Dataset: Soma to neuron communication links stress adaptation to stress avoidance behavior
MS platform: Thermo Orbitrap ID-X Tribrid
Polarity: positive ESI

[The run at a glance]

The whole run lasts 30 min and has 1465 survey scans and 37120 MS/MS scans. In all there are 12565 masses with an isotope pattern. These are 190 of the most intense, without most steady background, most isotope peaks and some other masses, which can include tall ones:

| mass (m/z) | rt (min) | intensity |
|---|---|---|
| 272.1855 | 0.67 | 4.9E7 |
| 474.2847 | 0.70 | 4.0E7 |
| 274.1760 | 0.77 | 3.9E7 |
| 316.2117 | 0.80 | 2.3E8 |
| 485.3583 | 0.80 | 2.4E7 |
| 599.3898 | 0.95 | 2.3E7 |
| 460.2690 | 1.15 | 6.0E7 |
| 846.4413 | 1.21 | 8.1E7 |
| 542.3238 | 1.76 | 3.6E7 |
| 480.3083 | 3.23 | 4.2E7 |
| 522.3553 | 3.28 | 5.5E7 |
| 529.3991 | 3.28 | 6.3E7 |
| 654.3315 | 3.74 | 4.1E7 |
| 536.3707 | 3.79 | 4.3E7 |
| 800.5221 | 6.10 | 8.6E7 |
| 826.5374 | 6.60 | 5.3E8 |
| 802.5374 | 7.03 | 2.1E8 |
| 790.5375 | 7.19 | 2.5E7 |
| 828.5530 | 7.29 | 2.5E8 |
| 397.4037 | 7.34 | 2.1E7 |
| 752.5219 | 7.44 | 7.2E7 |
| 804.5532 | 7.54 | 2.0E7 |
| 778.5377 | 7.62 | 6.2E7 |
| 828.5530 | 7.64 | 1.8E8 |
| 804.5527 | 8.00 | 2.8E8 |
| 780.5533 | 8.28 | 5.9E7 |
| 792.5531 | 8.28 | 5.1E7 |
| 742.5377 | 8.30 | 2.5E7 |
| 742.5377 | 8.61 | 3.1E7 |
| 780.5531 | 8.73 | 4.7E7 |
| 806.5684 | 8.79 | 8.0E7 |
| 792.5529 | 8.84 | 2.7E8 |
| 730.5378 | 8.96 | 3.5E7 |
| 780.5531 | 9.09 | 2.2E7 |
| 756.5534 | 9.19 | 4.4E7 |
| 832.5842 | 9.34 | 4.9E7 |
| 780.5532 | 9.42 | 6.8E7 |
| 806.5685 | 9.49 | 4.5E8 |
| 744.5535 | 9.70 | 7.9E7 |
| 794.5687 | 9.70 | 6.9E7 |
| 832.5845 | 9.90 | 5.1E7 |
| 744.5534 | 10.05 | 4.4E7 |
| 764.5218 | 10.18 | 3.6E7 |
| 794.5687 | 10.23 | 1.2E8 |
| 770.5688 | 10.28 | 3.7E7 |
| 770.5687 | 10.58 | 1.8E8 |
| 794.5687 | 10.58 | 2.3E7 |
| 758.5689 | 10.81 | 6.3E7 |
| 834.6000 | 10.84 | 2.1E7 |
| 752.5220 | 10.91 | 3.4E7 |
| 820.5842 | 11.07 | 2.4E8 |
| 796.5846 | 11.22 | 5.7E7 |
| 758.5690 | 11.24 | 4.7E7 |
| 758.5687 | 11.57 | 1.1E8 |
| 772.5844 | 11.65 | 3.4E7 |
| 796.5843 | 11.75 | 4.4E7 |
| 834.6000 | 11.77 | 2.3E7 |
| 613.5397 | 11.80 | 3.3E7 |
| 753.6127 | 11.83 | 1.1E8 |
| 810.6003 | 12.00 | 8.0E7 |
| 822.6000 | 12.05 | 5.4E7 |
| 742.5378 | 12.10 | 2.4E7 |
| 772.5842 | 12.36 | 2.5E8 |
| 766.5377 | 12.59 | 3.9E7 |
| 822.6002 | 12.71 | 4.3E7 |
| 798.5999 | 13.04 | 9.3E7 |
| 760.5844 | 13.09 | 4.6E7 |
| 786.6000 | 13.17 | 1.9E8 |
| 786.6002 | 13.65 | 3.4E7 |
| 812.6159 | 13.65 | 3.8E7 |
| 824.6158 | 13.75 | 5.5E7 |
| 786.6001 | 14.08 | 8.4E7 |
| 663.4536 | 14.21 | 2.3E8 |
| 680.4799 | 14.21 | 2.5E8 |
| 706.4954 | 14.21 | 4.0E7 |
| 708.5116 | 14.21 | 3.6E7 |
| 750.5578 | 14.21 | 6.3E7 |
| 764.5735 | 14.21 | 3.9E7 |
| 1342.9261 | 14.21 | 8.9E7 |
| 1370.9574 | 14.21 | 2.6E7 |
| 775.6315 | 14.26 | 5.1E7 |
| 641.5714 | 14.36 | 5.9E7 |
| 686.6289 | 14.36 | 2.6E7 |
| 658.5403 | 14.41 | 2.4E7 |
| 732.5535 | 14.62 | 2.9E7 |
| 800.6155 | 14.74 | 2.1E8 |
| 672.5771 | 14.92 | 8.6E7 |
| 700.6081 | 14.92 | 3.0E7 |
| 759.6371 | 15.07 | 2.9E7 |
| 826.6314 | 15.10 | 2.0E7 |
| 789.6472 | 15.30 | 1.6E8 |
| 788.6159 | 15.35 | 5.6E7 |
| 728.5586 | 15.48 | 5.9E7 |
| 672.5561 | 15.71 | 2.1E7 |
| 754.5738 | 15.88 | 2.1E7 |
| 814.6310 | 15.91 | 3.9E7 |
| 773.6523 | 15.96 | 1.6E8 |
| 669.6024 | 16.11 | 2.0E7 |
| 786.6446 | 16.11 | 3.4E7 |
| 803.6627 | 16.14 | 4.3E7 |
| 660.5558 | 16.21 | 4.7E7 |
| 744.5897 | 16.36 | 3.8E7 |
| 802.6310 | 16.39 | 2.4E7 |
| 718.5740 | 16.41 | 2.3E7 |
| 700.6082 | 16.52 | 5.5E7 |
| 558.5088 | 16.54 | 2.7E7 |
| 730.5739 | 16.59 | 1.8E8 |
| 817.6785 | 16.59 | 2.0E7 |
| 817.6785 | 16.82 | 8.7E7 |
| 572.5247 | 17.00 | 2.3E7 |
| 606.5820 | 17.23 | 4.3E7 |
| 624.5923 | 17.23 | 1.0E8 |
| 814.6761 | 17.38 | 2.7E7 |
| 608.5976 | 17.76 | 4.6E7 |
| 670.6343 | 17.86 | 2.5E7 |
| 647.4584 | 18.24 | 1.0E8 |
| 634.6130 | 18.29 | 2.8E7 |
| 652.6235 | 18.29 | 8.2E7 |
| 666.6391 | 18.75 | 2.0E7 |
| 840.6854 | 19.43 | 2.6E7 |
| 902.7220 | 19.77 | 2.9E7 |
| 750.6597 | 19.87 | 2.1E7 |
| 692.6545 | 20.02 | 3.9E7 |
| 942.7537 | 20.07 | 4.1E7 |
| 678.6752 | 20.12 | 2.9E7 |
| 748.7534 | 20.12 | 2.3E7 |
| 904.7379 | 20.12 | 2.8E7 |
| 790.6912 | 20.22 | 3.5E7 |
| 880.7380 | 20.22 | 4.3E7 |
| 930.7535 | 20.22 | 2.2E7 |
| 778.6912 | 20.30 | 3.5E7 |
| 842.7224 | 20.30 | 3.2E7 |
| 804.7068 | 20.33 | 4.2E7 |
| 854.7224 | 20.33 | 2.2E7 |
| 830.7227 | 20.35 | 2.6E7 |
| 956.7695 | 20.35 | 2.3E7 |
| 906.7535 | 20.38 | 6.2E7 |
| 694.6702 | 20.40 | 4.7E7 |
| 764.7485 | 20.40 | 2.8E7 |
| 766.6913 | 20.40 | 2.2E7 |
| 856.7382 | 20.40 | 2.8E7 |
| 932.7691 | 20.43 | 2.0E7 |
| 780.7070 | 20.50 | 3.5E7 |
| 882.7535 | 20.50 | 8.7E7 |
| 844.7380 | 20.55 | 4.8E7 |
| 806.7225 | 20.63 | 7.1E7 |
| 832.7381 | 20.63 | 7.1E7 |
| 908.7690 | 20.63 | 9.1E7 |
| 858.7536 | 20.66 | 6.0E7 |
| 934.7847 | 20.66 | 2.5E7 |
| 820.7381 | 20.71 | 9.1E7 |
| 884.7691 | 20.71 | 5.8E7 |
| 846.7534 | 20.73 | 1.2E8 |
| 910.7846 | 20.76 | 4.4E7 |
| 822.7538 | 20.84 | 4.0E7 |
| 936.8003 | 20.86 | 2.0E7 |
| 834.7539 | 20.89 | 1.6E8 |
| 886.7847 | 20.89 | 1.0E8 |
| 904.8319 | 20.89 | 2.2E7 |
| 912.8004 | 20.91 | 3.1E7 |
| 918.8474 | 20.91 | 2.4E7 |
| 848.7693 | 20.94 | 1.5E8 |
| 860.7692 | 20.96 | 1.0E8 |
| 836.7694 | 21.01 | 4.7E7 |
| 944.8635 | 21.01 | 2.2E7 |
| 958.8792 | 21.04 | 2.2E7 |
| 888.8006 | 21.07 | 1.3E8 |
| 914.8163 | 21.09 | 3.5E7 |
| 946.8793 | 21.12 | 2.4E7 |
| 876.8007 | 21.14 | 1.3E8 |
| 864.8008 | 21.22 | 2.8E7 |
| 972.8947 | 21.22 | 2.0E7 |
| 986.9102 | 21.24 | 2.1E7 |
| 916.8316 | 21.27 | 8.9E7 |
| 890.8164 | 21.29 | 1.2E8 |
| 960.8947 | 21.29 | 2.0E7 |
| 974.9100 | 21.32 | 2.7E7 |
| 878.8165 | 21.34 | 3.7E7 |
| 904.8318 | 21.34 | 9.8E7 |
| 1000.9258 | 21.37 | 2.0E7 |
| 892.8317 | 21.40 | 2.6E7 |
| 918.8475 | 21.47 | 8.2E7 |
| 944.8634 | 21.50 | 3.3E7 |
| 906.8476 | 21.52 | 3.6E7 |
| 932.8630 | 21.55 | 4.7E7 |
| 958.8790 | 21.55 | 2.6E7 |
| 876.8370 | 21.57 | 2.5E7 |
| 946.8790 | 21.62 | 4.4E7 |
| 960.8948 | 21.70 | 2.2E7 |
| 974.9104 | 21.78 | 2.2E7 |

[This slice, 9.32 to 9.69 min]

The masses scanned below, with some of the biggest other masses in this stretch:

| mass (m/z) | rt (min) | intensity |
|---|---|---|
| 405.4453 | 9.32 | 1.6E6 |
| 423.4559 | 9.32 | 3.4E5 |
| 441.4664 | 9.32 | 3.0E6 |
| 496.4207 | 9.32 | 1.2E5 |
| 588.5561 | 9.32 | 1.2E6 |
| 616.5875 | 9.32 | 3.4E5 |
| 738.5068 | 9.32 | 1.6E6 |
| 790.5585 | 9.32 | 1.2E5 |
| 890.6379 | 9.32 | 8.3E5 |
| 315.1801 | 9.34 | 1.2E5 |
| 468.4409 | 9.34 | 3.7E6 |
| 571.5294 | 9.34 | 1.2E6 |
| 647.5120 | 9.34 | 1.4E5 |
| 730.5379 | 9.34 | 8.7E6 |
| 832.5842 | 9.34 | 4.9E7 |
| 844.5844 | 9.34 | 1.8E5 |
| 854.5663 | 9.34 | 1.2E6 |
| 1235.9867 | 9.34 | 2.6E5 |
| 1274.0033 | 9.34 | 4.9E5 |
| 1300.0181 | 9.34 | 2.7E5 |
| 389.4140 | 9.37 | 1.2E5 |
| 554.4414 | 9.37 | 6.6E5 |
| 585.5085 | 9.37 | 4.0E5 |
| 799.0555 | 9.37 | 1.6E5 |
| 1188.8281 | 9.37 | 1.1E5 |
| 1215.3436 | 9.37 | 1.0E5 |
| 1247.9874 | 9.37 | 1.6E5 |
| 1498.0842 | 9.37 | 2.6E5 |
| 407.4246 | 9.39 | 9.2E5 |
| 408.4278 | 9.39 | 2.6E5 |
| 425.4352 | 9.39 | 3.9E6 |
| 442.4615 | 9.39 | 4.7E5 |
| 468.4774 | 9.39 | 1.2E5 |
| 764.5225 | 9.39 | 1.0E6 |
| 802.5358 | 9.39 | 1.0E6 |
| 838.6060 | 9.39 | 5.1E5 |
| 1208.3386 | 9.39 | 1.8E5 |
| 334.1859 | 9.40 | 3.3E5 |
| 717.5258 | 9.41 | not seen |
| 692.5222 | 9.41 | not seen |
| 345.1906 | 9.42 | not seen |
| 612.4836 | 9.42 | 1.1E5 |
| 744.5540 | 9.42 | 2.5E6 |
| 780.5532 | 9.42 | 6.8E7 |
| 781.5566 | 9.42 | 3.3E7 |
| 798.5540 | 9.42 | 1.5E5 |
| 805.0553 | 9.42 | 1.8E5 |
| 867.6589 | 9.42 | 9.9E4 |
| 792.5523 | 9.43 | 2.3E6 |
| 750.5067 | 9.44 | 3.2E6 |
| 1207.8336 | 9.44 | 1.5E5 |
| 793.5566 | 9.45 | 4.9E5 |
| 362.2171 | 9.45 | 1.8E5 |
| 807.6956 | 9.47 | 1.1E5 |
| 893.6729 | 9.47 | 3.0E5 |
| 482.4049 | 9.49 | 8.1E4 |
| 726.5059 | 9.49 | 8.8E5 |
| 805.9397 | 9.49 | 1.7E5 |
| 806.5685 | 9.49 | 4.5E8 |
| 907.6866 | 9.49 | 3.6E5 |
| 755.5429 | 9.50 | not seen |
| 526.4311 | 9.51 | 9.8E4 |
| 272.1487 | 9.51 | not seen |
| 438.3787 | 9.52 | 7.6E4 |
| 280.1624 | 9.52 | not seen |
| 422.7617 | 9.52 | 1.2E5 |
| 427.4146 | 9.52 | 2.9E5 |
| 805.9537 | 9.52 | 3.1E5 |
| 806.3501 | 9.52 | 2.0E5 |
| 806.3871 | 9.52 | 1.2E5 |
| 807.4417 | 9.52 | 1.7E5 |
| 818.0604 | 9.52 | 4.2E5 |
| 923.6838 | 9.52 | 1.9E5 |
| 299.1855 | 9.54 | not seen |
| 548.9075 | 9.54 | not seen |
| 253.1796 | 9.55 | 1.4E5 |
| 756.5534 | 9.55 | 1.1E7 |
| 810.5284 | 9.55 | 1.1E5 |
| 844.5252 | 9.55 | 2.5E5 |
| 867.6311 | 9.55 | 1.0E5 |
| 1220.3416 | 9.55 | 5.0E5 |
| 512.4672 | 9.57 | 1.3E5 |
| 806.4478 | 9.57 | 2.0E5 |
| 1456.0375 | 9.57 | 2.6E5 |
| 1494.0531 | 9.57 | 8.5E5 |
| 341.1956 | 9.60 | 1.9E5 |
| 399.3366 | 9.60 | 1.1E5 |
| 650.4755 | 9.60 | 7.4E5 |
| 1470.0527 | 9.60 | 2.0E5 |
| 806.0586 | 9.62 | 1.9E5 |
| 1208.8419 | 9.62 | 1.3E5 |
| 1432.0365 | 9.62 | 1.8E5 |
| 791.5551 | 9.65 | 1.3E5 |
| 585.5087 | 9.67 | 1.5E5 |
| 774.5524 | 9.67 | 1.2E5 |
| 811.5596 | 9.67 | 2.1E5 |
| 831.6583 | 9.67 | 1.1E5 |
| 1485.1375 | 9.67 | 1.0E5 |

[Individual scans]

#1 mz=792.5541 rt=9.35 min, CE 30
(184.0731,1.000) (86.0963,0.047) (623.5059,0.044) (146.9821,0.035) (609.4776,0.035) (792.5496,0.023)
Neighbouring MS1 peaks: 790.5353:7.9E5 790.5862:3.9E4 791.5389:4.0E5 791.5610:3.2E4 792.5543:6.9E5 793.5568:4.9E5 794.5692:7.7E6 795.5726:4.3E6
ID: Ion formula probably C45H79NO8P+.
Peaks: m/z 792.5496 precursor; m/z 184.0731 C5H15NO4P+; m/z 86.0963 C5H12N+

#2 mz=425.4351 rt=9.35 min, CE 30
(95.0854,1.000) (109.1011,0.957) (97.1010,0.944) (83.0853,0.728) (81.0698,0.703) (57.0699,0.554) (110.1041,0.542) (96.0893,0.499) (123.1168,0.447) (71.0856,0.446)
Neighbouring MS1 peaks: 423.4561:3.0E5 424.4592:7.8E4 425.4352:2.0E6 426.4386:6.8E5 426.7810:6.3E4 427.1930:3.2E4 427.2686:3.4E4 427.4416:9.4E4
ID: C28H57O2+; most likely C28H56O2 as [M+H]+. No structure assigned. (p = 0.86).
Chance of each structure for C28H56O2 [M+H]+: octacos-11-ene-1,28-diol, OCCCCCCCCCCC=CCCCCCCCCCCCCCCCCO (5%); 16-hydroxy-26-methylheptacosan-2-one, CC(=O)CCCCCCCCCCCCCC(O)CCCCCCCCCC(C)C (4%); octacos-10-ene-1,12-diol, CCCCCCCCCCCCCCCCC(O)C=CCCCCCCCCCO (4%); 5-hydroxyoctacosan-9-one, CCCCCCCCCCCCCCCCCCCC(=O)CCCC(O)CCCC (3%); other (84%)
Peaks: m/z 123.1168 C9H15+; m/z 109.1011 C8H13+; m/z 97.1010 C7H13+; m/z 95.0854 C7H11+; m/z 83.0853 C6H11+; m/z 81.0698 C6H9+; m/z 71.0856 C5H11+; m/z 57.0699 C4H9+

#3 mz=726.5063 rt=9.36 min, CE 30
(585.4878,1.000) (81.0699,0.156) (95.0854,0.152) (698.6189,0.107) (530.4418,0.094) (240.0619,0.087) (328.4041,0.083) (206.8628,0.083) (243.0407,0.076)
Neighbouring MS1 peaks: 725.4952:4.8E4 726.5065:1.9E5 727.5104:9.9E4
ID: PE 35:4, C40H72NO8P, [M+H]+; phosphatidylethanolamine by its class-specific fragments.
Peaks: m/z 585.4878 C38H65O4+; m/z 243.0407 C10H12O5P+; m/z 240.0619 C7H15NO6P+; m/z 95.0854 C7H11+; m/z 81.0699 C6H9+

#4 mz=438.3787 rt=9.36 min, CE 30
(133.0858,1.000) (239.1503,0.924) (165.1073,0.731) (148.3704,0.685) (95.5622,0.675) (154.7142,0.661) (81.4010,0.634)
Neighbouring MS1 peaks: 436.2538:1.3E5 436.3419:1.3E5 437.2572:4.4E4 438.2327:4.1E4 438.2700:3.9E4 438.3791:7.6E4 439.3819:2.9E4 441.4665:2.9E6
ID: Ion formula probably C23H52NO6+. This scan alone may not settle the call. Much of the strong signal is not assigned to this ion. The spectrum may be mixed.

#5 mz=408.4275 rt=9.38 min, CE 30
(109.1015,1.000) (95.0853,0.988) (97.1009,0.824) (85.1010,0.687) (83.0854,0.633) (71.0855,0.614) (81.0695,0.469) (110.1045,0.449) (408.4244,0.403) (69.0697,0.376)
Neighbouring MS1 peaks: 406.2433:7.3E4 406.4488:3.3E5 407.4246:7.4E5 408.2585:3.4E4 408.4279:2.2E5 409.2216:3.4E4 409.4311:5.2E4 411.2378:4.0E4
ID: The ion is C28H55O+. The selected precursor is its M+1 isotope peak. (p = 0.94)

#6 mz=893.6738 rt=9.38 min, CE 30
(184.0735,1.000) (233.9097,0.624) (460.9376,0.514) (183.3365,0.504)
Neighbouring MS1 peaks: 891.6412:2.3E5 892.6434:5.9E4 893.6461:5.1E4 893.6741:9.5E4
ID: Ion formula probably C51H94N2O8P+.

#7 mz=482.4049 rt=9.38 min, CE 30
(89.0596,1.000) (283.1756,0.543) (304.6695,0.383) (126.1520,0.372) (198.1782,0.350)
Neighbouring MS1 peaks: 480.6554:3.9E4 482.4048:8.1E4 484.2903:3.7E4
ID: The ion is C25H56NO7+. This scan alone may not settle the call.

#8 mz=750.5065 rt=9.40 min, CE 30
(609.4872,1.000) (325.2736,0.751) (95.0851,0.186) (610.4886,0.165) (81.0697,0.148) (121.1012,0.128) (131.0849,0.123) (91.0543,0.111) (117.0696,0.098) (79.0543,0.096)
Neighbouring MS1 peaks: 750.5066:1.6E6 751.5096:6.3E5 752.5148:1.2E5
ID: phosphatidylethanolamine; PE 37:6; C42H72NO8P; [M+H]+.
Peaks: m/z 609.4872 C40H65O4+; m/z 325.2736 C20H37O3+; m/z 131.0849 C10H11+; m/z 121.1012 C9H13+; m/z 117.0696 C9H9+; m/z 95.0851 C7H11+; m/z 91.0543 C7H7+; m/z 81.0697 C6H9+; m/z 79.0543 C6H7+

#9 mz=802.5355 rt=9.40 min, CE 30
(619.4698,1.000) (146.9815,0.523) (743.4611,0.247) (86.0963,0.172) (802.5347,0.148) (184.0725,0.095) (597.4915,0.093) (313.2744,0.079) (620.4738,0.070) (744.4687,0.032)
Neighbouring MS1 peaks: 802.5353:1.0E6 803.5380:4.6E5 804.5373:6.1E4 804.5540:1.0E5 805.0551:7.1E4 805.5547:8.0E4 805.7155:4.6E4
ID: C44H78NNaO8P+; most likely C44H78NO8P as [M+Na]+. No structure assigned. (p = 0.97).
Peaks: m/z 802.5347 precursor; m/z 743.4611 C41H69NaO8P+ (C3H9N lost); m/z 146.9815 C2H5NaO4P+; m/z 86.0963 C5H12N+

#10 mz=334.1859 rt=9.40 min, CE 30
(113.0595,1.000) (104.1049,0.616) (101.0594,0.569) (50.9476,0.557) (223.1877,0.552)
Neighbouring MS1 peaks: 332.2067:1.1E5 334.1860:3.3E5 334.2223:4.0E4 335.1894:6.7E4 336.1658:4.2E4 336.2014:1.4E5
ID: Ion formula probably C15H28NO7+. This scan alone may not settle the call. Much of the strong signal is not assigned to this ion.

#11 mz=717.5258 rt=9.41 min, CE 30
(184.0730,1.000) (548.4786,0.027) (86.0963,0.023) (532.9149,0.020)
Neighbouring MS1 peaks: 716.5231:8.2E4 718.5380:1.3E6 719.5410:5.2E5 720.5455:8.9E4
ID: The ion is C39H75NO8P+. The selected precursor is its M+1 isotope peak. (p = 0.91)

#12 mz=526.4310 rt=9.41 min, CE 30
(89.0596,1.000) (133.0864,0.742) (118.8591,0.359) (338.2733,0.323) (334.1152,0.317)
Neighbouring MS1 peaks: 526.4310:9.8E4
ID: C27H60NO8+; most likely C27H56O8 as [M+NH4]+. No structure assigned. (p = 0.70)

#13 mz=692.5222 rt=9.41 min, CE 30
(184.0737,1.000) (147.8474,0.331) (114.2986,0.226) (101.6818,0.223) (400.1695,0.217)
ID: Likely the lipid PC 29:0 (C37H74NO8P, [M+H]+). (p = 0.87).
Peaks: m/z 184.0737 C5H15NO4P+

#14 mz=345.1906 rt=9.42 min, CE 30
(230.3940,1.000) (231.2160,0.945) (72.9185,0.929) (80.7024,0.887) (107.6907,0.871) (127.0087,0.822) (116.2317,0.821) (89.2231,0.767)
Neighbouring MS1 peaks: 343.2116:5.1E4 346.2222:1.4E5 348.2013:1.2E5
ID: Ion formula probably C17H29O7+. Another ion of the same compound would help confirm this. Much of the strong signal is not assigned to this ion.

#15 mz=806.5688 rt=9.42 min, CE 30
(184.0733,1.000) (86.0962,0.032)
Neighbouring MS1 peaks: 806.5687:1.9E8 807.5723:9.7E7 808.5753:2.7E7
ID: [M+H]+ of PC 38:6, C46H80NO8P. (p = 0.96).
Peaks: m/z 184.0733 C5H15NO4P+

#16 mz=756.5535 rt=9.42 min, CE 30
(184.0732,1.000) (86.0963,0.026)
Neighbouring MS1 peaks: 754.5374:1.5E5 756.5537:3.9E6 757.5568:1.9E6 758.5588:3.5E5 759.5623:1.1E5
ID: C42H79NO8P+; most likely C42H78NO8P as [M+H]+. No structure assigned. (p = 0.93).
Peaks: m/z 184.0732 C5H15NO4P+

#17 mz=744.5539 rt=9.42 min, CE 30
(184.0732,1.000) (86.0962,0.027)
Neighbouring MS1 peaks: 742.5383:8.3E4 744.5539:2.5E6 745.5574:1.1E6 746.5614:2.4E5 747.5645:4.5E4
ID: C41H79NO8P+; most likely C41H78NO8P as [M+H]+. No structure assigned. (p = 1.00). Class: Glycerophospholipids.
Peaks: m/z 184.0732 C5H15NO4P+

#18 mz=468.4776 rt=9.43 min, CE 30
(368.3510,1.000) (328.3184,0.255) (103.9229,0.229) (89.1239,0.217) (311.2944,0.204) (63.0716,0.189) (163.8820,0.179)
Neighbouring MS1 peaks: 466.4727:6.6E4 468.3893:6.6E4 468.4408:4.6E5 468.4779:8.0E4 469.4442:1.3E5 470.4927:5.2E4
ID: Ion formula probably C30H62NO2+. (p = 0.75) The spectrum may be mixed.
Peaks: m/z 368.3510 C23H46NO2+; m/z 311.2944 C20H39O2+

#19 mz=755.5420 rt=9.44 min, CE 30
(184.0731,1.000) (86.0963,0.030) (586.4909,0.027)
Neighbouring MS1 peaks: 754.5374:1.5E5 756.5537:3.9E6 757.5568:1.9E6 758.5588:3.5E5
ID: [M+H]+ of C42H76NO8P; a weak lead is CCCCCC=CCC=CCC=CCC=CCCCC(=O)OCC(COP(=O)(O)OCCN(C)C)OC(=O)CCCCCCCCCCCCCC or something close to it. The selected precursor is its M+1 isotope peak. (p = 0.52)

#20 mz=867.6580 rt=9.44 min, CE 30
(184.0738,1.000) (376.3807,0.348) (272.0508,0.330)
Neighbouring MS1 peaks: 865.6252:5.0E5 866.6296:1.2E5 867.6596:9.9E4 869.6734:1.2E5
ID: Ion formula probably C49H92N2O8P+.
Peaks: m/z 184.0738 C5H15NO4P+

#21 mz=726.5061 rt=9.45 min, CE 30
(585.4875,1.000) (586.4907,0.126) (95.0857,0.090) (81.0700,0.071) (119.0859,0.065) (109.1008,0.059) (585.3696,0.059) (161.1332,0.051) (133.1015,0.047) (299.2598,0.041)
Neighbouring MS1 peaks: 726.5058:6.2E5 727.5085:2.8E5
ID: [M+H]+ of PE 35:4, C40H72NO8P (rule-based lipid annotation).
Peaks: m/z 585.4875 C38H65O4+; m/z 133.1015 C10H13+; m/z 119.0859 C9H11+; m/z 109.1008 C8H13+; m/z 95.0857 C7H11+; m/z 81.0700 C6H9+

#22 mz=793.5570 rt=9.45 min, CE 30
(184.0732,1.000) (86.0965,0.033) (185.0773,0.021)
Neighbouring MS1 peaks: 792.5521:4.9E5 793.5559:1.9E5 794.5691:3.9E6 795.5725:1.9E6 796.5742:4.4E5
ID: C45H79NO8P+; most likely C45H78NO8P as [M+H]+. No structure assigned. The selected precursor is its M+1 isotope peak. (p = 0.78)

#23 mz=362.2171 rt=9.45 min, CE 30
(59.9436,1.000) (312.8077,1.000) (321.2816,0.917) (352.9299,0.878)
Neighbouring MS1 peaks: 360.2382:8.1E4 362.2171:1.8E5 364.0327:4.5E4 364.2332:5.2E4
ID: Ion formula probably C17H32NO7+. This scan alone may not settle the call. Much of the strong signal is not assigned to this ion.

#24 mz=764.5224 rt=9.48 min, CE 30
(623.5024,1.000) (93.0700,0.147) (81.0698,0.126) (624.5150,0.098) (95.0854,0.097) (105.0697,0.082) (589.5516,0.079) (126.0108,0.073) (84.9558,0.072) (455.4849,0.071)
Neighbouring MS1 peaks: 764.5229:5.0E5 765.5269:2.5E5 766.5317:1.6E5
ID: phosphatidylethanolamine; PE 38:6; C43H74NO8P; [M+H]+. Sum composition; the individual chains are not resolved.
Peaks: m/z 623.5024 C41H67O4+; m/z 105.0697 C8H9+; m/z 95.0854 C7H11+; m/z 93.0700 C7H9+; m/z 81.0698 C6H9+

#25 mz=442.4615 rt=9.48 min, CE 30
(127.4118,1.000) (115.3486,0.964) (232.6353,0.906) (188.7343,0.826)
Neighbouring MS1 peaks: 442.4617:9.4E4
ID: Ion formula probably C28H60NO2+. This scan alone may not settle the call. Much of the strong signal is not assigned to this ion.

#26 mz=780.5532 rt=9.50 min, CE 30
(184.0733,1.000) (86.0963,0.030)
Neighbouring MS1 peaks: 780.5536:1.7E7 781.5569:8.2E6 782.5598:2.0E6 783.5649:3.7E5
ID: Appears at about the same time as scan 9, and together they fit one molecule, C44H78NO8P, as [M+Na]+ there and [M+H]+ here. So this ion is probably C44H79NO8P+.
Peaks: m/z 184.0733 C5H15NO4P+

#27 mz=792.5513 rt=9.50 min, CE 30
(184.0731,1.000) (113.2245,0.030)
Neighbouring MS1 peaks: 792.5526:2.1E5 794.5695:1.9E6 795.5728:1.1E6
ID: C45H79NO8P+; most likely C45H78NO8P as [M+H]+. No structure assigned. This scan alone may not settle the call. (p = 0.77).
Peaks: m/z 184.0731 C5H15NO4P+

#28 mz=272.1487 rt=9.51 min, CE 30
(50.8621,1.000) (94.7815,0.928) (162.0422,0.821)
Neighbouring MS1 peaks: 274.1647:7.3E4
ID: Ion formula probably C13H22NO5+. This scan alone may not settle the call. Much of the strong signal is not assigned to this ion.

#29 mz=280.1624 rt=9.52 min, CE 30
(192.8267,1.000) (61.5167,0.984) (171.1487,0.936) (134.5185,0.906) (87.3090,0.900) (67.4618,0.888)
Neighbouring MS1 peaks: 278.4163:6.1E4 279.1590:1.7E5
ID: Ion formula probably C16H23O4+. The selected precursor is its M+1 isotope peak.

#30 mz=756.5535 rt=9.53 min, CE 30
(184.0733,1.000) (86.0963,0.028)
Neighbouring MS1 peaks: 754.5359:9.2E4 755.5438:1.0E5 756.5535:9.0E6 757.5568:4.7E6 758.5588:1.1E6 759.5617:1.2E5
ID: C42H79NO8P+; most likely C42H78NO8P as [M+H]+. No structure assigned. (p = 0.98).
Peaks: m/z 184.0733 C5H15NO4P+

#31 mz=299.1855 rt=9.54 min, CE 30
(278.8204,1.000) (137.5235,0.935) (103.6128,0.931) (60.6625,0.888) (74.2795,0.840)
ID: Ion formula probably C16H27O5+. Another ion of the same compound would help confirm this. Much of the strong signal is not assigned to this ion.

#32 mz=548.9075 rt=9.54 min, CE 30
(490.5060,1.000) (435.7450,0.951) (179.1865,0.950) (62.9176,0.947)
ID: Likely inorganic or metal-containing ion. (p = 0.65)

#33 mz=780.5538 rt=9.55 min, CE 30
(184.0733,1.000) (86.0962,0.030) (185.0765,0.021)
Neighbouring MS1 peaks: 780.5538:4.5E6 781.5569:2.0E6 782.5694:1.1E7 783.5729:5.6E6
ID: Appears at about the same time as scan 9, and together they fit one molecule, C44H78NO8P, as [M+Na]+ there and [M+H]+ here. The ion is then C44H79NO8P+.
Peaks: m/z 184.0733 C5H15NO4P+

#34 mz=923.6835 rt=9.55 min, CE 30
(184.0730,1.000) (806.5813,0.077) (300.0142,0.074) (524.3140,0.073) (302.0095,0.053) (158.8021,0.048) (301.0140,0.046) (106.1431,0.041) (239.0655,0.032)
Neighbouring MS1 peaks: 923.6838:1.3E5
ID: A weak lead: PC 44:6;O, C52H92NO9P, [M+NH4]+. (p = 0.63).
Peaks: m/z 806.5813 C50H81NO5P+; m/z 184.0730 C5H15NO4P+

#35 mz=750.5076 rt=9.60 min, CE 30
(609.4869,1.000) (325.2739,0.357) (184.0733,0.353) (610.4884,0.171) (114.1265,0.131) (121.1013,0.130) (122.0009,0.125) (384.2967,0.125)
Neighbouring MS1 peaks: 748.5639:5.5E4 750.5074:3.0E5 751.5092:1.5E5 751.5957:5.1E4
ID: The ion is C42H73NO8P+. (p = 0.99).
Peaks: m/z 609.4869 C40H65O4+; m/z 325.2739 C20H37O3+; m/z 184.0733 C5H15NO4P+; m/z 121.1013 C9H13+; m/z 114.1265 C7H16N+

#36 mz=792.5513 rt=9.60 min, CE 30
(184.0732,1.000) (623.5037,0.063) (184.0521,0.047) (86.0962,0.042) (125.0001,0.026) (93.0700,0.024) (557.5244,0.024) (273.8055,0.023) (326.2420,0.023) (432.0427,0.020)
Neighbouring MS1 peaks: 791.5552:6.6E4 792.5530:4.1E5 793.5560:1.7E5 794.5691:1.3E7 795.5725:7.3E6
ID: The ion is C45H79NO8P+. (p = 0.99).
Peaks: m/z 623.5037 C41H67O4+; m/z 184.0732 C5H15NO4P+; m/z 86.0962 C5H12N+

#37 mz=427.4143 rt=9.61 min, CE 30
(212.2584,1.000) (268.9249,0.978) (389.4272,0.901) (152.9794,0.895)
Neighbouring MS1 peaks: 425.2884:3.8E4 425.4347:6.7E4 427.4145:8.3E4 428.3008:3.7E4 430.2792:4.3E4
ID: Ion formula probably C27H55O3+. This scan alone may not settle the call. Much of the strong signal is not assigned to this ion.

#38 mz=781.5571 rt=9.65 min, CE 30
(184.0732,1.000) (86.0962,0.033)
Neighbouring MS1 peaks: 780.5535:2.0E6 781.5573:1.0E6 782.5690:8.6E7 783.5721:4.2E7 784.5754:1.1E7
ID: [M+H]+ of PC 36:5, C44H78NO8P. The selected precursor is its M+1 isotope peak. (p = 0.90)

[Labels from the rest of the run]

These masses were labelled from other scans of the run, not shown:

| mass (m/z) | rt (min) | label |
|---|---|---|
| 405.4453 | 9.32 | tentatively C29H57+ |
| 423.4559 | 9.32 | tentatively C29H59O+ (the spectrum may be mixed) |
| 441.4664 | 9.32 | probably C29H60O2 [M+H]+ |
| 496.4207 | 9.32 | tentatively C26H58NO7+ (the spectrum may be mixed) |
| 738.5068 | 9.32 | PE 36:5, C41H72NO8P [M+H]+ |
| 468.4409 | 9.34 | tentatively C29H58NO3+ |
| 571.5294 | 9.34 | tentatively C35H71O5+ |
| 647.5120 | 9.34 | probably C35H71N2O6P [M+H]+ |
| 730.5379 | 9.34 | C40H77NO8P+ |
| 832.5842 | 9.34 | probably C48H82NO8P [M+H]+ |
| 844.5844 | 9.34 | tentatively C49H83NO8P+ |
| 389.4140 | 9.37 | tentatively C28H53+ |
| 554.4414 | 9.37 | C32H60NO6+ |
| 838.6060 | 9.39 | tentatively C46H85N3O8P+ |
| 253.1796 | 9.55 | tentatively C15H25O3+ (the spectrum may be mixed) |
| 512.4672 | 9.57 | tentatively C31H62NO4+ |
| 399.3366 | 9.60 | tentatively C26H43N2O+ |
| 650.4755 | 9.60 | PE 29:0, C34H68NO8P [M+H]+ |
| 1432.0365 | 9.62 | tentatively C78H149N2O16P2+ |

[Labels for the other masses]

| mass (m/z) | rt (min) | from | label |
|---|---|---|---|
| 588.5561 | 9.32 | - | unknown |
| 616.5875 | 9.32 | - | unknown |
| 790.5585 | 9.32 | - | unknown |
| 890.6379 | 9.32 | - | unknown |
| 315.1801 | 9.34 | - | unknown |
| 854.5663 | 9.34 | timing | probably [M+Na]+ of the molecule that gives 832.5842 (C48H82NO8P) |
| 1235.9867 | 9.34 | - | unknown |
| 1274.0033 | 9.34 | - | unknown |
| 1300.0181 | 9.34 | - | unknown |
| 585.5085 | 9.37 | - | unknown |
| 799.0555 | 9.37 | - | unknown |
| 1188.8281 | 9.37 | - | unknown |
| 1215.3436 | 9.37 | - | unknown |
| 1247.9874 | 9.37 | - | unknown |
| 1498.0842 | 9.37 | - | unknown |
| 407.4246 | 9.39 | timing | probably [M+H-H2O]+ of the molecule that gives 425.4352 (C28H56O2) |
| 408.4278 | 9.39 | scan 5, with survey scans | probably an isotope peak of 407.4246 |
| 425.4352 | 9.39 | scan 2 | probably C28H56O2 [M+H]+ |
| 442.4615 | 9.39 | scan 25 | tentatively C28H60NO2+ (the spectrum may be mixed) |
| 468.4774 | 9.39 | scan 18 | tentatively C30H62NO2+ (the spectrum may be mixed) |
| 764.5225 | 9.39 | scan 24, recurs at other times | PE 38:6, C43H74NO8P [M+H]+ (perhaps background, or a peak's tail) |
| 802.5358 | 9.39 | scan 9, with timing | probably [M+Na]+ of the molecule that gives 780.5532 (C44H78NO8P) |
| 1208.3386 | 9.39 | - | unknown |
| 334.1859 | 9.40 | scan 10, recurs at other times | tentatively C15H28NO7+ (the spectrum may be mixed) (perhaps background, or a peak's tail) |
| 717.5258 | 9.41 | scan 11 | perhaps an isotope peak of C39H75NO8P+ (not in the survey scan, so doubtful) |
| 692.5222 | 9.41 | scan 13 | likely PC 29:0, C37H74NO8P [M+H]+ (not in the survey scan, so doubtful) |
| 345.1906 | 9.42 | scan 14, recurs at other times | tentatively C17H29O7+ (the spectrum may be mixed) (not in the survey scan, so doubtful) (perhaps background, or a peak's tail) |
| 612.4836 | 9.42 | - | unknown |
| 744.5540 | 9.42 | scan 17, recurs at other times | probably C41H78NO8P [M+H]+ (perhaps background, or a peak's tail) |
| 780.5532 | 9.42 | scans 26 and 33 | probably C44H78NO8P [M+H]+ |
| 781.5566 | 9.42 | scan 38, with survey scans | probably an isotope peak of 780.5532 |
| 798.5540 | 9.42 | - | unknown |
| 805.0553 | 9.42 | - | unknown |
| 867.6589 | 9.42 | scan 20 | tentatively C49H92N2O8P+ |
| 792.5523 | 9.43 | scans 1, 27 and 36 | probably C45H78NO8P [M+H]+ |
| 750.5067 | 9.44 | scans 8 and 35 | PE 37:6, C42H72NO8P [M+H]+ |
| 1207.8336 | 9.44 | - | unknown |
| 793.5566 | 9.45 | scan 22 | perhaps an isotope peak of C45H79NO8P+ |
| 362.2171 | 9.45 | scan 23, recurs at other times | tentatively C17H32NO7+ (the spectrum may be mixed) (perhaps background, or a peak's tail) |
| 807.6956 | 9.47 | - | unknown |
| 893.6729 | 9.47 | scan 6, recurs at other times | tentatively C51H94N2O8P+ (perhaps background, or a peak's tail) |
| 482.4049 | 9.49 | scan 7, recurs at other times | probably C25H56NO7+ (perhaps background, or a peak's tail) |
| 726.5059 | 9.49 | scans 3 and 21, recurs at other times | PE 35:4, C40H72NO8P [M+H]+ (perhaps background, or a peak's tail) |
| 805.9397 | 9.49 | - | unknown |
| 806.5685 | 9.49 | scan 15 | PC 38:6, C46H80NO8P [M+H]+ |
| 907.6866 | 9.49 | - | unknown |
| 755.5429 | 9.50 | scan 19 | perhaps an isotope peak of C42H77NO8P+ (not in the survey scan, so doubtful) |
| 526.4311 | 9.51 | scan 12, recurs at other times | probably C27H56O8 [M+NH4]+ (perhaps background, or a peak's tail) |
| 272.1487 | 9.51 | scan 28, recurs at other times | tentatively C13H22NO5+ (the spectrum may be mixed) (not in the survey scan, so doubtful) (perhaps background, or a peak's tail) |
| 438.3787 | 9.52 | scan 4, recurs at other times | tentatively C23H52NO6+ (the spectrum may be mixed) (perhaps background, or a peak's tail) |
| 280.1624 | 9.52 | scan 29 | perhaps an isotope peak of C16H23O4+ (not in the survey scan, so doubtful) |
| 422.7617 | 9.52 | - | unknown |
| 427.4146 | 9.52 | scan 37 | tentatively C27H55O3+ (the spectrum may be mixed) |
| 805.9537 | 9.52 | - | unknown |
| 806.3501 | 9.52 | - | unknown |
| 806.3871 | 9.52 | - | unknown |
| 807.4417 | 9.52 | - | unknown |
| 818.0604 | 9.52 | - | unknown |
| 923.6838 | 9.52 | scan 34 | tentatively PC 44:6;O, C52H92NO9P [M+NH4]+ |
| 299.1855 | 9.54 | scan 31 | tentatively C16H27O5+ (the spectrum may be mixed) (not in the survey scan, so doubtful) |
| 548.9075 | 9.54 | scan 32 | probably an inorganic or metal-containing ion (not in the survey scan, so doubtful) |
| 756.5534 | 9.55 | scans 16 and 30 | probably C42H78NO8P [M+H]+ |
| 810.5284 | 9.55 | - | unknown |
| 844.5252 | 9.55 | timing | probably [M+K]+ of the molecule that gives 806.5685 (PC 38:6) |
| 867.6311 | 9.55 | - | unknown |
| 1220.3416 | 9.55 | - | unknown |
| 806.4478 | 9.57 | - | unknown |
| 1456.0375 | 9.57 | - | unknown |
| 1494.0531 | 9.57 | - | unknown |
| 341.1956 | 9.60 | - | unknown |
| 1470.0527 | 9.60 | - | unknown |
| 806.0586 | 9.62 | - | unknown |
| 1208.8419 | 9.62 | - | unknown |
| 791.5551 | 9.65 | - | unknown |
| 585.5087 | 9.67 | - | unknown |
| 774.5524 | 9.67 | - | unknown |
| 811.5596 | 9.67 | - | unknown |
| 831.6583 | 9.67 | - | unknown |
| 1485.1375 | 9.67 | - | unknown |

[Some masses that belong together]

- At 9.34 min, 2 masses probably come from one molecule, C48H82NO8P: 832.5842 [M+H]+ and 854.5663 [M+Na]+.
- At 9.39 min, 2 masses probably come from one molecule, C28H56O2: 425.4352 [M+H]+ and 407.4246 [M+H-H2O]+.
- At 9.42 min, 2 masses probably come from one molecule, C44H78NO8P: 780.5532 [M+H]+ and 802.5358 [M+Na]+.
- At 9.49 min, 2 masses probably come from one molecule, PC 38:6 (C46H80NO8P): 806.5685 [M+H]+ and 844.5252 [M+K]+.